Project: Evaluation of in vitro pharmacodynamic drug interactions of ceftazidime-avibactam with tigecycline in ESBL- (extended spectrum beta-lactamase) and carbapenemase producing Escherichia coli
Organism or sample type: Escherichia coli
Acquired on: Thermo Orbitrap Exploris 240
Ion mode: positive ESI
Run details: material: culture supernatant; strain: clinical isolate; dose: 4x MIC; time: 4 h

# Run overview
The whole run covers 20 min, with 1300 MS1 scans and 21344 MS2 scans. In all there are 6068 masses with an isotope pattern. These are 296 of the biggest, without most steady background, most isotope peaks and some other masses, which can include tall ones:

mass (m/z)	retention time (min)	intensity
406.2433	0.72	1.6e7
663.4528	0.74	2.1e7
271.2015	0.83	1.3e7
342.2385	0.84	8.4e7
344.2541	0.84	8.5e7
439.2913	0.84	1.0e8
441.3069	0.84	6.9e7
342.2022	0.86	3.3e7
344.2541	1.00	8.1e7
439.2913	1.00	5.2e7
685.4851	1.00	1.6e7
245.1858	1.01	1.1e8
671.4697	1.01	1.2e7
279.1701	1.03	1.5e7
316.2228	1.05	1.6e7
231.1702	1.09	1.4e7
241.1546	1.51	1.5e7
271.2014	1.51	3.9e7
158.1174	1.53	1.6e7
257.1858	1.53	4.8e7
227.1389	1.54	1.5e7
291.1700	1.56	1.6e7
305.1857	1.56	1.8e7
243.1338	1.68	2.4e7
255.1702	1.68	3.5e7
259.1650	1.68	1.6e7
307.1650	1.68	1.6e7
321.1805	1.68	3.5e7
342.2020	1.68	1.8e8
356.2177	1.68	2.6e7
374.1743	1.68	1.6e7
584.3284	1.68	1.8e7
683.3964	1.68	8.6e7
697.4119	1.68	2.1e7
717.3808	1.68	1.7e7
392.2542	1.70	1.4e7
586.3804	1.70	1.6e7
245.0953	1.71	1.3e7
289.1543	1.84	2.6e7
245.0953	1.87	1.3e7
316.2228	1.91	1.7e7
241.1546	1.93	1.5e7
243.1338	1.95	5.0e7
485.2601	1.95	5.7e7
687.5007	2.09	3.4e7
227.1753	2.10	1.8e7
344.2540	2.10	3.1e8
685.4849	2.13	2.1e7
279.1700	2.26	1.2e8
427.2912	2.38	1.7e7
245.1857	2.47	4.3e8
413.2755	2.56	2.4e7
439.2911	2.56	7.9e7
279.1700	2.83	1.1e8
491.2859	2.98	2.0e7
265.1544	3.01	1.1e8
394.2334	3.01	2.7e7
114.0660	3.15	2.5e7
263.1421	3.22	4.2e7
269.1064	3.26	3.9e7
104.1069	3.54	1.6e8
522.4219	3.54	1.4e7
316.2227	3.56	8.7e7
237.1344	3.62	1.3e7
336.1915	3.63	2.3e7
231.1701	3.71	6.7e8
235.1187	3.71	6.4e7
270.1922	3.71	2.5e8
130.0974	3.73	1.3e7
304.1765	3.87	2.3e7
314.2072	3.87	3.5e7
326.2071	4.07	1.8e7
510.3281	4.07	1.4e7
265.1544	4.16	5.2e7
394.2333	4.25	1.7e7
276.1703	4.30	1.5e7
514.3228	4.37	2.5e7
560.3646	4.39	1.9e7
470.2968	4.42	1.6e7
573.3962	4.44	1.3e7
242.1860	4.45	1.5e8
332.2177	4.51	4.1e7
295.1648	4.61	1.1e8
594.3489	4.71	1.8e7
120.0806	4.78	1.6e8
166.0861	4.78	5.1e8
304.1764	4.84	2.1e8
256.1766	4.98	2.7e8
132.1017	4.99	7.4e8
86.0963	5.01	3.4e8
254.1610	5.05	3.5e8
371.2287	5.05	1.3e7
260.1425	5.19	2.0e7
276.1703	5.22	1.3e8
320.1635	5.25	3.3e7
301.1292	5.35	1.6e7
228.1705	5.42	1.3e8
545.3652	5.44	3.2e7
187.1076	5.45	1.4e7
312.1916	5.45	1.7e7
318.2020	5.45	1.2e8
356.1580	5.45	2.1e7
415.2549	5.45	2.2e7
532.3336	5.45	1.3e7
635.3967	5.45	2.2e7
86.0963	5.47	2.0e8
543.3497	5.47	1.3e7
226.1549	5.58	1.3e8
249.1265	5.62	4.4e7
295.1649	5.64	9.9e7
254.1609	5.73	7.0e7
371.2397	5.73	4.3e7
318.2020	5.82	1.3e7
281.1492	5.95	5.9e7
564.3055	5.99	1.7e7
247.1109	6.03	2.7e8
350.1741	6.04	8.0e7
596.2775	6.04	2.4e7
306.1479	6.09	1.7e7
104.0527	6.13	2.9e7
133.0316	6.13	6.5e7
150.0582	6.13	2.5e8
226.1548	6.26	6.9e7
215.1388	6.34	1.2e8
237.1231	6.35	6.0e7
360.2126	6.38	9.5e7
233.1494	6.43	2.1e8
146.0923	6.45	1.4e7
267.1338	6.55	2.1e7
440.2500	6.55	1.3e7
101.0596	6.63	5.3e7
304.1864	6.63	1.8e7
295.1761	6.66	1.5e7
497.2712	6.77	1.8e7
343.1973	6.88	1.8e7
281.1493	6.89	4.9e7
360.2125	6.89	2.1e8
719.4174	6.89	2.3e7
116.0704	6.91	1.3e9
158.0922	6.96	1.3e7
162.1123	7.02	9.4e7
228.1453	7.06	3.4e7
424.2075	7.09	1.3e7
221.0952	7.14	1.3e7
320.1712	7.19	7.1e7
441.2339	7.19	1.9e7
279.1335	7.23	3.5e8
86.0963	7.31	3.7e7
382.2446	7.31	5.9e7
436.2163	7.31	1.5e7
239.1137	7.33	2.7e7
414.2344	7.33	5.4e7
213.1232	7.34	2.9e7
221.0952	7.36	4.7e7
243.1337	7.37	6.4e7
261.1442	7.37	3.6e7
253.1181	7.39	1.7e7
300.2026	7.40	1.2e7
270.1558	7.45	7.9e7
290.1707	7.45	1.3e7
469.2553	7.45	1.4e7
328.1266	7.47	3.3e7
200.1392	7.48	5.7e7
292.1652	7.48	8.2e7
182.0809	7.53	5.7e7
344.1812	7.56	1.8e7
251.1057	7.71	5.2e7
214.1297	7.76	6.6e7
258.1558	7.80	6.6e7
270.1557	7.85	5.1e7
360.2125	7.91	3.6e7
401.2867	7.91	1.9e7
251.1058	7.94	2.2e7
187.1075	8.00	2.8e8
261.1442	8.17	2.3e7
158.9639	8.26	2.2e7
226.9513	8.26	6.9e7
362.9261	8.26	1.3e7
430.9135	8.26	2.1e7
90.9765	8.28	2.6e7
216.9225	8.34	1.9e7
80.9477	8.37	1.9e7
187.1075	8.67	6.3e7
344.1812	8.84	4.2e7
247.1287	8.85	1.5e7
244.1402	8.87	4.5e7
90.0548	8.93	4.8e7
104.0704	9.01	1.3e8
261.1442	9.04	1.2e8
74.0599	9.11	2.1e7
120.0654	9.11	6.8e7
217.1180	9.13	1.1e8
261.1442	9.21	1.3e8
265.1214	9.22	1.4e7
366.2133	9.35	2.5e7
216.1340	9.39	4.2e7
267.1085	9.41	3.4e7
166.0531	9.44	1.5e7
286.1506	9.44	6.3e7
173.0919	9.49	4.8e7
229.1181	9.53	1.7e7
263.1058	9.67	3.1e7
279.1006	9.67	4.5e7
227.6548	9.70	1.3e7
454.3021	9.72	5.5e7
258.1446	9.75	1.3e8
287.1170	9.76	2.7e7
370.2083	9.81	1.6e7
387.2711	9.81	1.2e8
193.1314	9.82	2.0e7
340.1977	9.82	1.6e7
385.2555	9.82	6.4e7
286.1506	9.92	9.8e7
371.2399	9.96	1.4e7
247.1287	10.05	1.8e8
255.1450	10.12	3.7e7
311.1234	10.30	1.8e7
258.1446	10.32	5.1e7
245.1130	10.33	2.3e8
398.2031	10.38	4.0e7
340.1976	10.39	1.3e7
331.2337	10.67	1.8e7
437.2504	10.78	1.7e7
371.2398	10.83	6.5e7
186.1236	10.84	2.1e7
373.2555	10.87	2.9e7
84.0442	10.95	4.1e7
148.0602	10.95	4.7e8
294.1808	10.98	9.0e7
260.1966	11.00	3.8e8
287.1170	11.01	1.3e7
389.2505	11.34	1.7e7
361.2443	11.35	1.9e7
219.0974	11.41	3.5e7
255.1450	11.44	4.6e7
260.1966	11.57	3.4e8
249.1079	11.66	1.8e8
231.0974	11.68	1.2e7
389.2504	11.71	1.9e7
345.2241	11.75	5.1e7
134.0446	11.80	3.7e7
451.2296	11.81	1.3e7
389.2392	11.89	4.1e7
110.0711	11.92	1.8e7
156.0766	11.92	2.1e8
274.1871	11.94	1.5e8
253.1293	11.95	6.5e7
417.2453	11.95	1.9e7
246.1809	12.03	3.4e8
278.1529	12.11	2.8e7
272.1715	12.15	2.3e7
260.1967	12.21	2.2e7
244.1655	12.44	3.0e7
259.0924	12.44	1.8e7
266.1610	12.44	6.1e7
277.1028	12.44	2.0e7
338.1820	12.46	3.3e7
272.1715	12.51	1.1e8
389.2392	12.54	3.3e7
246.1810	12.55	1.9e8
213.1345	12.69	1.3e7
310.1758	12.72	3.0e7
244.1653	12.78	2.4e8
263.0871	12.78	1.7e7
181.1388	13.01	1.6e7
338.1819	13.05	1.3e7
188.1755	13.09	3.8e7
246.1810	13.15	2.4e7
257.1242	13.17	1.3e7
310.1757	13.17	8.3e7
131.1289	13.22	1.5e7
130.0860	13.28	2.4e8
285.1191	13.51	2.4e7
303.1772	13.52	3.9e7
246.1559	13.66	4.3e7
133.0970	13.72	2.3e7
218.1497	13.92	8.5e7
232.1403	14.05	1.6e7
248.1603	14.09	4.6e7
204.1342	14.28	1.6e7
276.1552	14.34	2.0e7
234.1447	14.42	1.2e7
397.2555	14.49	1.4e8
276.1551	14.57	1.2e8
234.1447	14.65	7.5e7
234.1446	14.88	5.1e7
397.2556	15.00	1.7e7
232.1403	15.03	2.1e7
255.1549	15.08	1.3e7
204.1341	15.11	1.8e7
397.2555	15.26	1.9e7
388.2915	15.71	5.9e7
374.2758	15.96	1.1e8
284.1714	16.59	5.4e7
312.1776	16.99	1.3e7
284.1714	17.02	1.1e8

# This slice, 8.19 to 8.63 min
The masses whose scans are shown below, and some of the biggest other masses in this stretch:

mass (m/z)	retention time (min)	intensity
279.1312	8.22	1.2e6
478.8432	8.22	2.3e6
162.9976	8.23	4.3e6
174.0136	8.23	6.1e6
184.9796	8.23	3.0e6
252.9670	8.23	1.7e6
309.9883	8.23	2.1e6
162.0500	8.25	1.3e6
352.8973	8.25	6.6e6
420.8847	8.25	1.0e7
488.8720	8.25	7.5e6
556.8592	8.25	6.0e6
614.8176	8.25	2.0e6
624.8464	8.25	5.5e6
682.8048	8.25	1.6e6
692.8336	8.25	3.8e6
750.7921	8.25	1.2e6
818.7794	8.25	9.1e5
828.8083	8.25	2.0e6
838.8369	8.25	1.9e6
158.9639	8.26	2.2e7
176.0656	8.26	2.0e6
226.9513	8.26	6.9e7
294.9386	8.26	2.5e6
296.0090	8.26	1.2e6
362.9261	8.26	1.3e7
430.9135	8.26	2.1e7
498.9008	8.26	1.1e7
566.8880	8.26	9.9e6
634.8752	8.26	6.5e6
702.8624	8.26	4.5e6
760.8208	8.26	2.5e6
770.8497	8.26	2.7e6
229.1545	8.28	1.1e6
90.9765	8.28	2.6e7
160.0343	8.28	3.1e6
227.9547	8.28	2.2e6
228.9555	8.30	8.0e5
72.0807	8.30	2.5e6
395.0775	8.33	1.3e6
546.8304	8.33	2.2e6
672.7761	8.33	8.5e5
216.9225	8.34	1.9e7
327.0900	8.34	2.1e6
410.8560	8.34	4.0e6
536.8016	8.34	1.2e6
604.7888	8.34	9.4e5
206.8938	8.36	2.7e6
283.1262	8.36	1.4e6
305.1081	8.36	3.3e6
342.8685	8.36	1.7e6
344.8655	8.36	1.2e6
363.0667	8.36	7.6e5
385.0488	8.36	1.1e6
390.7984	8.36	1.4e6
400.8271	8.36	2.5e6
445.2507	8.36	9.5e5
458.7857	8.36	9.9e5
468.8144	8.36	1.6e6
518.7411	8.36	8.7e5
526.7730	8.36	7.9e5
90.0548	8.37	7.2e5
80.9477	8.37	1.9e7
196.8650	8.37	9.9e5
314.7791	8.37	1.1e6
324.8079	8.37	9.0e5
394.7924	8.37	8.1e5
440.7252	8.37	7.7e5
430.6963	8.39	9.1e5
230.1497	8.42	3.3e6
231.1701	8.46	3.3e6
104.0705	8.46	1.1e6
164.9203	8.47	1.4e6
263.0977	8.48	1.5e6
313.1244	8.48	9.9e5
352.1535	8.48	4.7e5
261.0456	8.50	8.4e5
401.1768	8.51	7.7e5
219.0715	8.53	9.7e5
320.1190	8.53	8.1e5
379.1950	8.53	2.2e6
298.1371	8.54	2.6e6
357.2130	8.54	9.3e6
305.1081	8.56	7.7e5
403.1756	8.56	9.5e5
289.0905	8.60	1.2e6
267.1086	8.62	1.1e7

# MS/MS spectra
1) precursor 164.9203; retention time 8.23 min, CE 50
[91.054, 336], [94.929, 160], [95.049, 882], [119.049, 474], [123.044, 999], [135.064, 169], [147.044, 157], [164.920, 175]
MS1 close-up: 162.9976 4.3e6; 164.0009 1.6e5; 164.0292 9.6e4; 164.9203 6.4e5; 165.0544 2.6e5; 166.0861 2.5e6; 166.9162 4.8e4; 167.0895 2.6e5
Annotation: Unassigned.

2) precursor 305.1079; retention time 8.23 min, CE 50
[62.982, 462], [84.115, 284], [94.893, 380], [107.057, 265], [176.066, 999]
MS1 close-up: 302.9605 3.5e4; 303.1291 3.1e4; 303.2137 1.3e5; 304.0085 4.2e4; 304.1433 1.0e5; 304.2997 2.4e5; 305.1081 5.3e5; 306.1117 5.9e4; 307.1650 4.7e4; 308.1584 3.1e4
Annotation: Ion formula probably C12H22N2O3PS+. This scan alone may not settle the call.

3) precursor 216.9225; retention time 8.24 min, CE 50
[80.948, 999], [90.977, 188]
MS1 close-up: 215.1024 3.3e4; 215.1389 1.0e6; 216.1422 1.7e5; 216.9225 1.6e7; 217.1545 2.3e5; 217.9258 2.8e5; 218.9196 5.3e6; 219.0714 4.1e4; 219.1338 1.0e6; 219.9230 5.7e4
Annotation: Probably not a sample metabolite as such: salt cluster ion, C2O2ClF3Na3+.

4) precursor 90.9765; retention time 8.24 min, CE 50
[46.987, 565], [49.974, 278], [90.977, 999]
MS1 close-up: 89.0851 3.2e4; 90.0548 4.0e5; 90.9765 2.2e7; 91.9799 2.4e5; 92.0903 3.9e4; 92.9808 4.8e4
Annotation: Likely salt cluster ion. This scan alone may not settle the call.

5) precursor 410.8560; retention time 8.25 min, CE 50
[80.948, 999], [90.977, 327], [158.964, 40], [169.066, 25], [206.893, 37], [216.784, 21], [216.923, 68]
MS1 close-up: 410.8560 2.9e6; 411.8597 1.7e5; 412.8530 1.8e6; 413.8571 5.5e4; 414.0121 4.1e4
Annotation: Likely inorganic or metal-containing ion.

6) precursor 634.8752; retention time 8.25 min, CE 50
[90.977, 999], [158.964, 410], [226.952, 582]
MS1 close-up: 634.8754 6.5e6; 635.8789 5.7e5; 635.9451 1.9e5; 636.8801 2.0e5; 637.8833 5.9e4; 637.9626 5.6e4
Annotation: Likely salt cluster ion.

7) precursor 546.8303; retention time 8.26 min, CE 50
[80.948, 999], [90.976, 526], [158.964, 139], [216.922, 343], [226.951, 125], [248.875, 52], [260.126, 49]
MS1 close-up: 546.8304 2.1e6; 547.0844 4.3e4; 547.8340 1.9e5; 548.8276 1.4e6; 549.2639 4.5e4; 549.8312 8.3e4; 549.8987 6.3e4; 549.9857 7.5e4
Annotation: Likely inorganic or metal-containing ion.

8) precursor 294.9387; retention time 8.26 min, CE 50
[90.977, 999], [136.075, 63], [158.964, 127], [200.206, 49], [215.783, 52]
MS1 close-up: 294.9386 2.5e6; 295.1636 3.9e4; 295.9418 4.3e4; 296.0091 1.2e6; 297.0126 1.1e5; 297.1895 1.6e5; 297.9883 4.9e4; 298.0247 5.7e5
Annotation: Likely salt cluster ion.

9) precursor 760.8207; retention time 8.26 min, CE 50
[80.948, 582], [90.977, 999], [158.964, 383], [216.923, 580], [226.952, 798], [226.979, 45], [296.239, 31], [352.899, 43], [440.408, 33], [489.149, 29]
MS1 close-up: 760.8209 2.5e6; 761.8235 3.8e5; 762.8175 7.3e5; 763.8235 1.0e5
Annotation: Probably not a sample metabolite as such: salt cluster ion, C10H10O20ClNa12+.

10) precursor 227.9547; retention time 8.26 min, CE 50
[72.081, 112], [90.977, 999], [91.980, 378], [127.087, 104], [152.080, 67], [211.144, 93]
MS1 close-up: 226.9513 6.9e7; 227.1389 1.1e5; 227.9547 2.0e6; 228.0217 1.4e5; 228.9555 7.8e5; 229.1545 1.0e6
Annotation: Not annotated.

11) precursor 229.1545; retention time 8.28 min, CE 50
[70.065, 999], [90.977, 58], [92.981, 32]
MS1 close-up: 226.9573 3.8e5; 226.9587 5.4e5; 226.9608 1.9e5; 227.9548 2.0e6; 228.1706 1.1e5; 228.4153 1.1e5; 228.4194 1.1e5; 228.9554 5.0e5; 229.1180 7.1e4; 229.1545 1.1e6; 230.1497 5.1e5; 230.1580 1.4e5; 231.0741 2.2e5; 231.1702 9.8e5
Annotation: Ion formula probably C11H21N2O3+.
Ranked candidates for C11H20N2O3 [M+H]+: Pro-ile, CCC(C)C(NC(=O)C1CCCN1)C(=O)O 0.15; something else 0.85
Fragment ions: 70.065 = C4H8N+ loss of C7H13NO3

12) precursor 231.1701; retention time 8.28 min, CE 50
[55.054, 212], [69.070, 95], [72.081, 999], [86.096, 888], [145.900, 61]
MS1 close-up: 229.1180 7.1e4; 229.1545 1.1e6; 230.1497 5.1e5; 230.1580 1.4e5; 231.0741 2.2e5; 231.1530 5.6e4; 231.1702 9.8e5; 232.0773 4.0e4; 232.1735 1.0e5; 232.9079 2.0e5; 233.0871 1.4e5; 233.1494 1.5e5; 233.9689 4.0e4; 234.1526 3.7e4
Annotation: [M+H]+ of C11H22N2O3; a weak lead is ValylIsoleucine, CCC(C)C(NC(=O)C(N)C(C)C)C(=O)O or something close to it. Class: Carboxylic acids and derivatives.
Fragment ions: 55.054 = C4H7+ loss of C7H16N2O3; 69.070 = C5H9+ loss of C6H14N2O3; 72.081 = C4H10N+ loss of C7H13NO3; 86.096 = C5H12N+ loss of C6H11NO3

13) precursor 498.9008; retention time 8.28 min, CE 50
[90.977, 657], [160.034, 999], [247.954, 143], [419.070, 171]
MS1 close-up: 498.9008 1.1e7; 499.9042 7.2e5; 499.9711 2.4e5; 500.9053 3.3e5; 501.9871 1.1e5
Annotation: Likely salt cluster ion. This scan alone may not settle the call.

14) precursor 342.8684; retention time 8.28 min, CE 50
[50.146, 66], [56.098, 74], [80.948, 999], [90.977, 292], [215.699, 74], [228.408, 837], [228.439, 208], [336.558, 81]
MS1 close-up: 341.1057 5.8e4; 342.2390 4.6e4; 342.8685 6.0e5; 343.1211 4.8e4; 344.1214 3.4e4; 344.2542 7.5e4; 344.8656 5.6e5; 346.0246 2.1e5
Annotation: Likely inorganic or metal-containing ion.

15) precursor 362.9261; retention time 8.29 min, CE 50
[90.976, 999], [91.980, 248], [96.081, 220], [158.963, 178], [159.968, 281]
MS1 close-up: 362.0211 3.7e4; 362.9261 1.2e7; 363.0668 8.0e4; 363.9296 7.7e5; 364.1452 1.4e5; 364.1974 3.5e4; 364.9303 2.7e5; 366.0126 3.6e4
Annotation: Likely salt cluster ion.

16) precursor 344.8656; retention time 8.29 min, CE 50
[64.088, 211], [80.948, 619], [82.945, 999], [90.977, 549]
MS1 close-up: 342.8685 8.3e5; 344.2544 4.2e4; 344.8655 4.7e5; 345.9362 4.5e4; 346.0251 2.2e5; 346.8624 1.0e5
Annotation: Likely inorganic or metal-containing ion.

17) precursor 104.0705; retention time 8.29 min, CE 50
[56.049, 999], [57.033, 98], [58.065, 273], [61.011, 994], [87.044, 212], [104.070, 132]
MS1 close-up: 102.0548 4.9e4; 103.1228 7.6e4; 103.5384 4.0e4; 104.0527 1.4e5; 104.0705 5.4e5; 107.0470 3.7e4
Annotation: Likely formula C4H9NO2 ([M+H]+, ion C4H10NO2+).
Ranked candidates for C4H9NO2 [M+H]+: (3-aminooxetan-3-yl)methanol, NC1(CO)COC1 0.11; something else 0.89
Fragment ions: 56.049 = C3H6N+ loss of CH4O2; 57.033 = C3H5O+ loss of CH5NO; 58.065 = C3H8N+ loss of CH2O2; 87.044 = C4H7O2+ loss of NH3; 104.070 = C4H10NO2+ (precursor)

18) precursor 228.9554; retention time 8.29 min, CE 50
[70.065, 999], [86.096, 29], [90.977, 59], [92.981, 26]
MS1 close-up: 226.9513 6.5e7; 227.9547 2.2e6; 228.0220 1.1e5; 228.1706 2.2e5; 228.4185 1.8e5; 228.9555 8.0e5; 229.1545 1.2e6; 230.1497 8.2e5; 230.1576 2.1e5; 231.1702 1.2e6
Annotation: Likely inorganic or metal-containing ion. This scan alone may not settle the call. The spectrum may be mixed.

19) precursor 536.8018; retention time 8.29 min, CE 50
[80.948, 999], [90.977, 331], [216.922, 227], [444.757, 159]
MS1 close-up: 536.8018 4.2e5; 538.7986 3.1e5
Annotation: Likely inorganic or metal-containing ion.

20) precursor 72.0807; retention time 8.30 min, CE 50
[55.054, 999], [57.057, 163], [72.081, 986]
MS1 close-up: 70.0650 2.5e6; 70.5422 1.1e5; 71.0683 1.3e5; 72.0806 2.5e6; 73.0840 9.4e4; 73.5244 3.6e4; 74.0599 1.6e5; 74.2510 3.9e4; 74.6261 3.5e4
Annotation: Ion formula C4H10N+; adduct and structure open. Possibly formed in the source.
Fragment ions: 55.054 = C4H7+ loss of NH3; 72.081 = C4H10N+ (precursor)

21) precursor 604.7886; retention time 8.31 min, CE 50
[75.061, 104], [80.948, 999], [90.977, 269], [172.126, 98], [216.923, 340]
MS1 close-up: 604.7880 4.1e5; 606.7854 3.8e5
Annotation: Likely inorganic or metal-containing ion.

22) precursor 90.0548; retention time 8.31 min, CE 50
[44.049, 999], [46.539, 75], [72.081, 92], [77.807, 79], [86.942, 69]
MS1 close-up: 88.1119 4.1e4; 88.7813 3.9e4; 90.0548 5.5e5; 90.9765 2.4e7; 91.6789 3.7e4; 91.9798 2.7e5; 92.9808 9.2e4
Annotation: Likely formula C3H7NO2 ([M+H]+, ion C3H8NO2+).
Ranked candidates for C3H7NO2 [M+H]+: Alanine, CC(N)C(=O)O 0.34; Sarcosine, CNCC(=O)O 0.04; beta-Alanine, NCCC(=O)O 0.03; something else 0.59
Fragment ions: 44.049 = C2H6N+ loss of CH2O2

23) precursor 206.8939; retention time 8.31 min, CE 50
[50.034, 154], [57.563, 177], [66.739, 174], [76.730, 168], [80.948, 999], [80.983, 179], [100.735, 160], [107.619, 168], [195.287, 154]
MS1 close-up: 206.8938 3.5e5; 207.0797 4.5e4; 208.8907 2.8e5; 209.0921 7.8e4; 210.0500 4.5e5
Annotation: Probably not a sample metabolite as such: salt cluster ion, CHO2Cl2Na4+. This scan alone may not settle the call.

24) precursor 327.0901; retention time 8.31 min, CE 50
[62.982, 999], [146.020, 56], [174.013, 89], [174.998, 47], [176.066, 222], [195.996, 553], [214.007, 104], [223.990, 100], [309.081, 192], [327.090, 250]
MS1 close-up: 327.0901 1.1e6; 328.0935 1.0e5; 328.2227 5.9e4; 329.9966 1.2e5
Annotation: Ion formula probably C12H21N2NaO3PS+. Another ion of the same compound would help confirm this.

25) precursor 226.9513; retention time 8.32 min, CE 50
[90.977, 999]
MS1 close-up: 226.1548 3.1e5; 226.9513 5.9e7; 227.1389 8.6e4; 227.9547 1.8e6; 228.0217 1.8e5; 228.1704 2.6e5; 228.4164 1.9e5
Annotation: Likely salt cluster ion. This scan alone may not settle the call.

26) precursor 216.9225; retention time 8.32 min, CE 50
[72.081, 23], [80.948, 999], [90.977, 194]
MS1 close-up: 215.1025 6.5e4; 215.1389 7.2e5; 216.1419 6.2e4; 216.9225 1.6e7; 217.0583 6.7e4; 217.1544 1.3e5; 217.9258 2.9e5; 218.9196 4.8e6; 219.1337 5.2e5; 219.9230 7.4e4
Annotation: Probably not a sample metabolite as such: salt cluster ion, C2O2ClF3Na3+.

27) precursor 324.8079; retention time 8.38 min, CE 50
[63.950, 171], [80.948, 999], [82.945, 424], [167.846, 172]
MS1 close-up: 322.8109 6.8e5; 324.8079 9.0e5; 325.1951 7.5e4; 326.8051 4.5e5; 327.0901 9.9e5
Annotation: Likely inorganic or metal-containing ion.

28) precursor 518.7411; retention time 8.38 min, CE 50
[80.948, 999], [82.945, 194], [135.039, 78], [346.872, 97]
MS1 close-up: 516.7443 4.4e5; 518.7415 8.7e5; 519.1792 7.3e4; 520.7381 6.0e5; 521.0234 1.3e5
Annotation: Likely inorganic or metal-containing ion.

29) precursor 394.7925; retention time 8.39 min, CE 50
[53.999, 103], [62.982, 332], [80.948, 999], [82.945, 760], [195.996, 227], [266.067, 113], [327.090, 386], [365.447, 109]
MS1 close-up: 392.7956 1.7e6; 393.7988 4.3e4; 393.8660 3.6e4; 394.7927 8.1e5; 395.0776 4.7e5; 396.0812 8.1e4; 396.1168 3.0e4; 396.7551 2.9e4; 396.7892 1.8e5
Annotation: Likely inorganic or metal-containing ion.

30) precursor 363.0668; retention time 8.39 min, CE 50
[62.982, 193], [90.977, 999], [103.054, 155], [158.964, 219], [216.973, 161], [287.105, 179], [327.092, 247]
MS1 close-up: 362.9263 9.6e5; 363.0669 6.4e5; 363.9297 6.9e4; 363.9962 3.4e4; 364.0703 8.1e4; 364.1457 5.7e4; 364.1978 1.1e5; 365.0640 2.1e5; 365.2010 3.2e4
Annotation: Likely inorganic or metal-containing ion. The spectrum may be mixed.

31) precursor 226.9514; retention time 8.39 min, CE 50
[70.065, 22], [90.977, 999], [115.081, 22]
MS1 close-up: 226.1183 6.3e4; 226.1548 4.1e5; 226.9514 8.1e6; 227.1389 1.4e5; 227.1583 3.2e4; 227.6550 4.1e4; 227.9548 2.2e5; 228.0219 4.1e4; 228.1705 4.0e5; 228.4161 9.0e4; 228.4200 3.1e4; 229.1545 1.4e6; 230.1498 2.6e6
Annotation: Likely salt cluster ion.

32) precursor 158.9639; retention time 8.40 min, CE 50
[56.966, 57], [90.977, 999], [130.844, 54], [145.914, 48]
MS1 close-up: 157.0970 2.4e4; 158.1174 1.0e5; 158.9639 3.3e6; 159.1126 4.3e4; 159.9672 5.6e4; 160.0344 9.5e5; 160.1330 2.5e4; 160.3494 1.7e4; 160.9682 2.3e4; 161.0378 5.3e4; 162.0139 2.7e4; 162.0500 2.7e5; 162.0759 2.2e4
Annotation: Likely salt cluster ion.

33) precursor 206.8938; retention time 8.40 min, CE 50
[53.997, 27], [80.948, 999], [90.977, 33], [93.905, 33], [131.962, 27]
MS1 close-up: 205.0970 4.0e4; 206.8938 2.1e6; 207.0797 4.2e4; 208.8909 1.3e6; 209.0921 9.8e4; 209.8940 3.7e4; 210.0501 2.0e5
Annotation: Likely inorganic or metal-containing ion.

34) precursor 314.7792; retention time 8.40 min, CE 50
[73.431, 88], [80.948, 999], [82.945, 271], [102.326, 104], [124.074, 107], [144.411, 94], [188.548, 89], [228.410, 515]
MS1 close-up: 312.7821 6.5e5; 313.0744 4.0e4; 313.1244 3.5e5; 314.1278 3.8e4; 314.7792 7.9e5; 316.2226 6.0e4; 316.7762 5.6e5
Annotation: Likely inorganic or metal-containing ion. This scan alone may not settle the call.

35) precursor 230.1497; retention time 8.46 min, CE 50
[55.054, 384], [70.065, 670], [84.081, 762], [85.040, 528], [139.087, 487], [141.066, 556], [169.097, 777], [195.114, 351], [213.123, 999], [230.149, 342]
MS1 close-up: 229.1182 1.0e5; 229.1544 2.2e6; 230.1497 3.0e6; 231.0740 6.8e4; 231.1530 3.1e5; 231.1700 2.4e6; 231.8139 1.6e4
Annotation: Likely formula C10H19N3O3 ([M+H]+, ion C10H20N3O3+).
Ranked candidates for C10H19N3O3 [M+H]+: CC(O)C1NC(=O)C(CCCCN)NC1=O (in silico) 0.13; something else 0.87
Fragment ions: 55.054 = C4H7+ loss of C6H13N3O3; 70.065 = C4H8N+ loss of C6H12N2O3; 84.081 = C5H10N+ loss of C5H10N2O3; 85.040 = C3H5N2O+ loss of C7H15NO2; 139.087 = C7H11N2O+ loss of C3H9NO2; 141.066 = C6H9N2O2+ loss of C4H11NO; 169.097 = C8H13N2O2+ loss of C2H7NO; 213.123 = C10H17N2O3+ loss of NH3; 230.149 = C10H20N3O3+ (precursor)

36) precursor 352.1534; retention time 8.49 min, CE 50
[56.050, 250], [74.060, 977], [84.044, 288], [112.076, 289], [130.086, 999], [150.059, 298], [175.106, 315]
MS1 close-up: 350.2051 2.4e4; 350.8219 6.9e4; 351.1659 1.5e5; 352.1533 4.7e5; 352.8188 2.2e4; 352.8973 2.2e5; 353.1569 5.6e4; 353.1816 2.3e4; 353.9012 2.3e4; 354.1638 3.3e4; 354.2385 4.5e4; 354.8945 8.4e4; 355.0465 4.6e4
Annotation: Likely formula C13H25N3O6S ([M+H]+, ion C13H26N3O6S+).
Ranked candidates for C13H25N3O6S [M+H]+: Thr-Thr-Met, CSCCC(NC(=O)C(NC(=O)C(N)C(C)O)C(C)O)C(=O)O 0.49; something else 0.51
Fragment ions: 56.050 = C3H6N+; 74.060 = C3H8NO+; 84.044 = C4H6NO+; 112.076 = C6H10NO+; 130.086 = C6H12NO2+; 150.059 = C5H12NO2S+

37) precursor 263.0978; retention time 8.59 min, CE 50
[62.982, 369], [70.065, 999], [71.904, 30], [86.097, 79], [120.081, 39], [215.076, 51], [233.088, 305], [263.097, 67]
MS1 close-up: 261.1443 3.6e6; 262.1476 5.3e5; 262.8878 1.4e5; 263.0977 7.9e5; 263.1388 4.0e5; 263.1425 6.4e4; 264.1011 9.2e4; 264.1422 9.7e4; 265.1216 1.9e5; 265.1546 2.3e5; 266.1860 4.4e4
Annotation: Precursor loses CH2O to 233.088. Fragments with one fitting formula: 70.065 C4H8N+. Often a marker: 70.065 (proline immonium); isomers are possible.

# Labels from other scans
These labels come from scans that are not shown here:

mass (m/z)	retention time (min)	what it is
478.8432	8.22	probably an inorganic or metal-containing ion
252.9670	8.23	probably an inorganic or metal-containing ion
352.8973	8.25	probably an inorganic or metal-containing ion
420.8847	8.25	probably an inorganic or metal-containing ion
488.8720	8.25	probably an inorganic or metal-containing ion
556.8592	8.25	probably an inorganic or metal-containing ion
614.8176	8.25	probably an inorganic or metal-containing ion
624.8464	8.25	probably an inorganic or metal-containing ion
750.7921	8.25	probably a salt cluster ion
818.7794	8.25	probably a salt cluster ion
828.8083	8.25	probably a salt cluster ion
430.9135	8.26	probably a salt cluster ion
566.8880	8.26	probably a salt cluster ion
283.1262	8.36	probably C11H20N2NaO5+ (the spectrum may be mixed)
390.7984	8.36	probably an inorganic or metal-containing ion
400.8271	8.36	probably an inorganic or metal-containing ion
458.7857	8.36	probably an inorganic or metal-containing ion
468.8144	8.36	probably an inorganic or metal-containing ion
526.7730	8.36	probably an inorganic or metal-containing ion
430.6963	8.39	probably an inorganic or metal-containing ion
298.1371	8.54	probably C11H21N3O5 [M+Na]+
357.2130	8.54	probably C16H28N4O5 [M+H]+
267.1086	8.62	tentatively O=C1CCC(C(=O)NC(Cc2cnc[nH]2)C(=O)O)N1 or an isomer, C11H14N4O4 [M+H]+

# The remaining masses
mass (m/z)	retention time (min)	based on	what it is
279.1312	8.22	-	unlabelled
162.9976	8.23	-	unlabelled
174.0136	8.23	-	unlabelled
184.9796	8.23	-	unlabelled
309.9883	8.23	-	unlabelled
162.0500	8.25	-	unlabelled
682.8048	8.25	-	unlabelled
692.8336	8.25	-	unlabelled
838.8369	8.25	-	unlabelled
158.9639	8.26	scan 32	probably a salt cluster ion
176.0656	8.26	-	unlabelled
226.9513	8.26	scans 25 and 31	probably a salt cluster ion
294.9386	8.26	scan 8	probably a salt cluster ion
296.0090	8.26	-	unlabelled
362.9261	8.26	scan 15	probably a salt cluster ion
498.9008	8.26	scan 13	probably a salt cluster ion
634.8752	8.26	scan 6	probably a salt cluster ion
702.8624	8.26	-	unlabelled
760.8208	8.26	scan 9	probably a salt cluster ion
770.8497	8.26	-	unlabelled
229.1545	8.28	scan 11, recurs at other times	tentatively C11H21N2O3+ (perhaps background, or a peak's tail)
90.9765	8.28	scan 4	probably a salt cluster ion
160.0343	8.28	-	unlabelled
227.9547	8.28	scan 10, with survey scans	probably an isotope peak of 226.9513
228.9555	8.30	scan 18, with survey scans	probably an isotope peak of 226.9513
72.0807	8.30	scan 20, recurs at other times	C4H10N+ (perhaps background, or a peak's tail)
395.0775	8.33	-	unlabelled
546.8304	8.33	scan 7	probably an inorganic or metal-containing ion
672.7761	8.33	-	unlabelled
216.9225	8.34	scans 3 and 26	probably a salt cluster ion
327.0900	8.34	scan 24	tentatively C12H21N2NaO3PS+
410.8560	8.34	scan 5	probably an inorganic or metal-containing ion
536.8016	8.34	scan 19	probably an inorganic or metal-containing ion
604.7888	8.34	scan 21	probably an inorganic or metal-containing ion
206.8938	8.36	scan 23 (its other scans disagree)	probably a salt cluster ion
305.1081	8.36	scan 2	tentatively C12H22N2O3PS+
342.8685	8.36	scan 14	probably an inorganic or metal-containing ion
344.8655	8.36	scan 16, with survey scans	probably an isotope peak of 342.8685
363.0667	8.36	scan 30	probably an inorganic or metal-containing ion
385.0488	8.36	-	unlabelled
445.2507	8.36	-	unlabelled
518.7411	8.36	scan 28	probably an inorganic or metal-containing ion
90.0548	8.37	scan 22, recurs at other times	probably C3H7NO2 [M+H]+ (perhaps background, or a peak's tail)
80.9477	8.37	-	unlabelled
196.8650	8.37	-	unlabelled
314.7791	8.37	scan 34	probably an inorganic or metal-containing ion
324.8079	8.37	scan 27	probably an inorganic or metal-containing ion
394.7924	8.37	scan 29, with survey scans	probably an isotope peak of 392.7954
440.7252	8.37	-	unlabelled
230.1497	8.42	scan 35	probably C10H19N3O3 [M+H]+
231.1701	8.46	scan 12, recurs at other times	tentatively ValylIsoleucine or an isomer, C11H22N2O3 [M+H]+ (perhaps background, or a peak's tail)
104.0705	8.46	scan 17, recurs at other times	probably C4H9NO2 [M+H]+ (perhaps background, or a peak's tail)
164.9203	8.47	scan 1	unlabelled
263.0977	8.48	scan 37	unlabelled
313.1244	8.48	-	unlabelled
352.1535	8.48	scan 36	probably C13H25N3O6S [M+H]+
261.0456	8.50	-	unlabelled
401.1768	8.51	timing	probably [M+2Na-H]+ of the molecule that gives 357.2130 (C16H28N4O5)
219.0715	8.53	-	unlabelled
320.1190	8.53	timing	probably [M+2Na-H]+ of the molecule that gives 298.1371 (C11H21N3O5)
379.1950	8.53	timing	probably [M+Na]+ of the molecule that gives 357.2130 (C16H28N4O5)
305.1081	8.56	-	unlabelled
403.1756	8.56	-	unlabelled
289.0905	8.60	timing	probably [M+Na]+ of the molecule that gives 267.1086 (tentatively O=C1CCC(C(=O)NC(Cc2cnc[nH]2)C(=O)O)N1 or an isomer)

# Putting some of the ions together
- At 8.54 min, 3 masses probably come from one molecule, C16H28N4O5: 357.2130 [M+H]+, 379.1950 [M+Na]+ and 401.1768 [M+2Na-H]+.
- At 8.54 min, 2 masses probably come from one molecule, C11H21N3O5: 298.1371 [M+Na]+ and 320.1190 [M+2Na-H]+.
- At 8.62 min, 2 masses probably come from one molecule, tentatively O=C1CCC(C(=O)NC(Cc2cnc[nH]2)C(=O)O)N1 or an isomer (C11H14N4O4): 267.1086 [M+H]+ and 289.0905 [M+Na]+.